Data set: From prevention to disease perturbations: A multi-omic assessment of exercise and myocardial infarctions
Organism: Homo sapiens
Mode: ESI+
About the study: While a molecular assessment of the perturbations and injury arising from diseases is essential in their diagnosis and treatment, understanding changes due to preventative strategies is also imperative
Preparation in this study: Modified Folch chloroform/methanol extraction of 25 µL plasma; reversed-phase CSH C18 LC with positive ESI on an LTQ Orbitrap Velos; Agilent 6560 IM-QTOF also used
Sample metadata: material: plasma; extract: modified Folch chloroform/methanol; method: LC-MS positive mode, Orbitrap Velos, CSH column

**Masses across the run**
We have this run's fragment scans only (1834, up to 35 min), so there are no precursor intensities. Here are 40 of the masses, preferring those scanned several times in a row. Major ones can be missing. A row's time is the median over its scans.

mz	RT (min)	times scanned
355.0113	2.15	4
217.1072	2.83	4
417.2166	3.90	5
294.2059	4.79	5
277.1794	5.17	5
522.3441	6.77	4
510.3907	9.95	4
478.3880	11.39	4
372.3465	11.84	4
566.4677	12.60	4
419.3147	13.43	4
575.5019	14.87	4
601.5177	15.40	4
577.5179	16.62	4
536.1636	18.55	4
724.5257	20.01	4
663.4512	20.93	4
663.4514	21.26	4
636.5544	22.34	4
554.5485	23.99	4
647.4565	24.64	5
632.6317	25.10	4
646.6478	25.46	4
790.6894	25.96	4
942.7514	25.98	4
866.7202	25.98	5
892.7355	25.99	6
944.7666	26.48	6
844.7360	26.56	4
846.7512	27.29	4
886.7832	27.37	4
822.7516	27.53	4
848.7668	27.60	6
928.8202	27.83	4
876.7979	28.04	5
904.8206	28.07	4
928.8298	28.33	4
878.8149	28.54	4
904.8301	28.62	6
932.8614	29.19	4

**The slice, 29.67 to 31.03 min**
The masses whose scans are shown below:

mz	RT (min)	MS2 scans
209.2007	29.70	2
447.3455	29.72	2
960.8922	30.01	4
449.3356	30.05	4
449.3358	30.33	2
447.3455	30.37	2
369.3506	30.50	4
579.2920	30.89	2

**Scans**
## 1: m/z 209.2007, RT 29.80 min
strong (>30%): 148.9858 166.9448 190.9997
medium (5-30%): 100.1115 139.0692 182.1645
The ion is C13H25N2+. This scan alone may not settle the call. Much of the strong signal is not assigned to this ion.

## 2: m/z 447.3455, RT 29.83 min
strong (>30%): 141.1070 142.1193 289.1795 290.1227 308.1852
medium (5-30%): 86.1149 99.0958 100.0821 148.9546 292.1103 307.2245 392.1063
Tentative composition C28H47O4+. Much of the strong signal is not assigned to this ion.

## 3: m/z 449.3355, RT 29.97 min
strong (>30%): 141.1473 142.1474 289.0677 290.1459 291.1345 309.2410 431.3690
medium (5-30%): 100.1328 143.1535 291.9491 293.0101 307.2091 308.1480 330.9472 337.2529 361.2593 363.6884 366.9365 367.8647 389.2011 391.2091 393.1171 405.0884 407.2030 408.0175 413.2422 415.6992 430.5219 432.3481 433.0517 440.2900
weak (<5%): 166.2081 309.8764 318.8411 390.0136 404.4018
Tentative composition C26H45N2O4+. This scan alone may not settle the call. Much of the strong signal is not assigned to this ion.

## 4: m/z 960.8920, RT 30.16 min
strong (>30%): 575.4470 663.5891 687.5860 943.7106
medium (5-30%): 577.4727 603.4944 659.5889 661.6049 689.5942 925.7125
The ion is C61H118NO6+. This scan alone may not settle the call. Much of the strong signal is not assigned to this ion.

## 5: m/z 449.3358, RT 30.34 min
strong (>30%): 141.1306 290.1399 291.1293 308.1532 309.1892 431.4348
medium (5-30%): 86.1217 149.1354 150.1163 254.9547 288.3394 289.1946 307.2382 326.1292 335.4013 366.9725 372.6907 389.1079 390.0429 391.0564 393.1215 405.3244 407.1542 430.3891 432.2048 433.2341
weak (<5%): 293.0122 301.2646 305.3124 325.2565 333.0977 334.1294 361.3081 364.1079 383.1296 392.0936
Tentative composition C26H45N2O4+. This scan alone may not settle the call. Much of the strong signal is not assigned to this ion.

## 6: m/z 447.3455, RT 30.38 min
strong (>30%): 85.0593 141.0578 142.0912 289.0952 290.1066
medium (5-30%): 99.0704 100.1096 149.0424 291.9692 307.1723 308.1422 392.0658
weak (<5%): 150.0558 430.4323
Tentative composition C28H47O4+. This scan alone may not settle the call. Much of the strong signal is not assigned to this ion.

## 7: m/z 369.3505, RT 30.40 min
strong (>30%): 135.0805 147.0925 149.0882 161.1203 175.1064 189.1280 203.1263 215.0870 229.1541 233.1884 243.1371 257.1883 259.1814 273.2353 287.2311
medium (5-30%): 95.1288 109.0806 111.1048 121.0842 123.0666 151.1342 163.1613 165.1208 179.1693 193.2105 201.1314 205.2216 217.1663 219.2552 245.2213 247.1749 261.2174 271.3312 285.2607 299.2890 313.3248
The ion is C27H45+. This scan alone may not settle the call. Much of the strong signal is not assigned to this ion.

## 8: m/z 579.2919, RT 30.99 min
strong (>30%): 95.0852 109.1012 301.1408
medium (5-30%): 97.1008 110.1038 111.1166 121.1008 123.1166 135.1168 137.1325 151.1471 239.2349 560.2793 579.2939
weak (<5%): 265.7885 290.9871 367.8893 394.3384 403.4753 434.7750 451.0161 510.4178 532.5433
Tentative composition C32H44NaO8+. Estimated probability 0.59.
Annotated peaks: 95.0852 C7H11+; 97.1008 C7H13+; 109.1012 C8H13+; 111.1166 C8H15+; 121.1008 C9H13+; 123.1166 C9H15+; 135.1168 C10H15+; 137.1325 C10H17+; 151.1471 C11H19+; 301.1408 C16H22NaO4+; 579.2939 precursor

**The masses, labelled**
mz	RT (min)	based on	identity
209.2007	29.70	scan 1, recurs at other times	probably C13H25N2+ (the spectrum may be mixed) (perhaps background, or a peak's tail)
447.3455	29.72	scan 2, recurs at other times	tentatively C28H47O4+ (the spectrum may be mixed) (perhaps background, or a peak's tail)
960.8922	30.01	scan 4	probably C61H118NO6+ (the spectrum may be mixed)
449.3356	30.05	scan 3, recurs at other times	tentatively C26H45N2O4+ (the spectrum may be mixed) (perhaps background, or a peak's tail)
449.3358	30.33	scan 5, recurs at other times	tentatively C26H45N2O4+ (the spectrum may be mixed) (perhaps background, or a peak's tail)
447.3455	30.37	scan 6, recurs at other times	tentatively C28H47O4+ (the spectrum may be mixed) (perhaps background, or a peak's tail)
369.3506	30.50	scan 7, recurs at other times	probably C27H45+ (the spectrum may be mixed) (perhaps background, or a peak's tail)
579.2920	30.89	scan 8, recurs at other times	tentatively C32H44NaO8+ (perhaps background, or a peak's tail)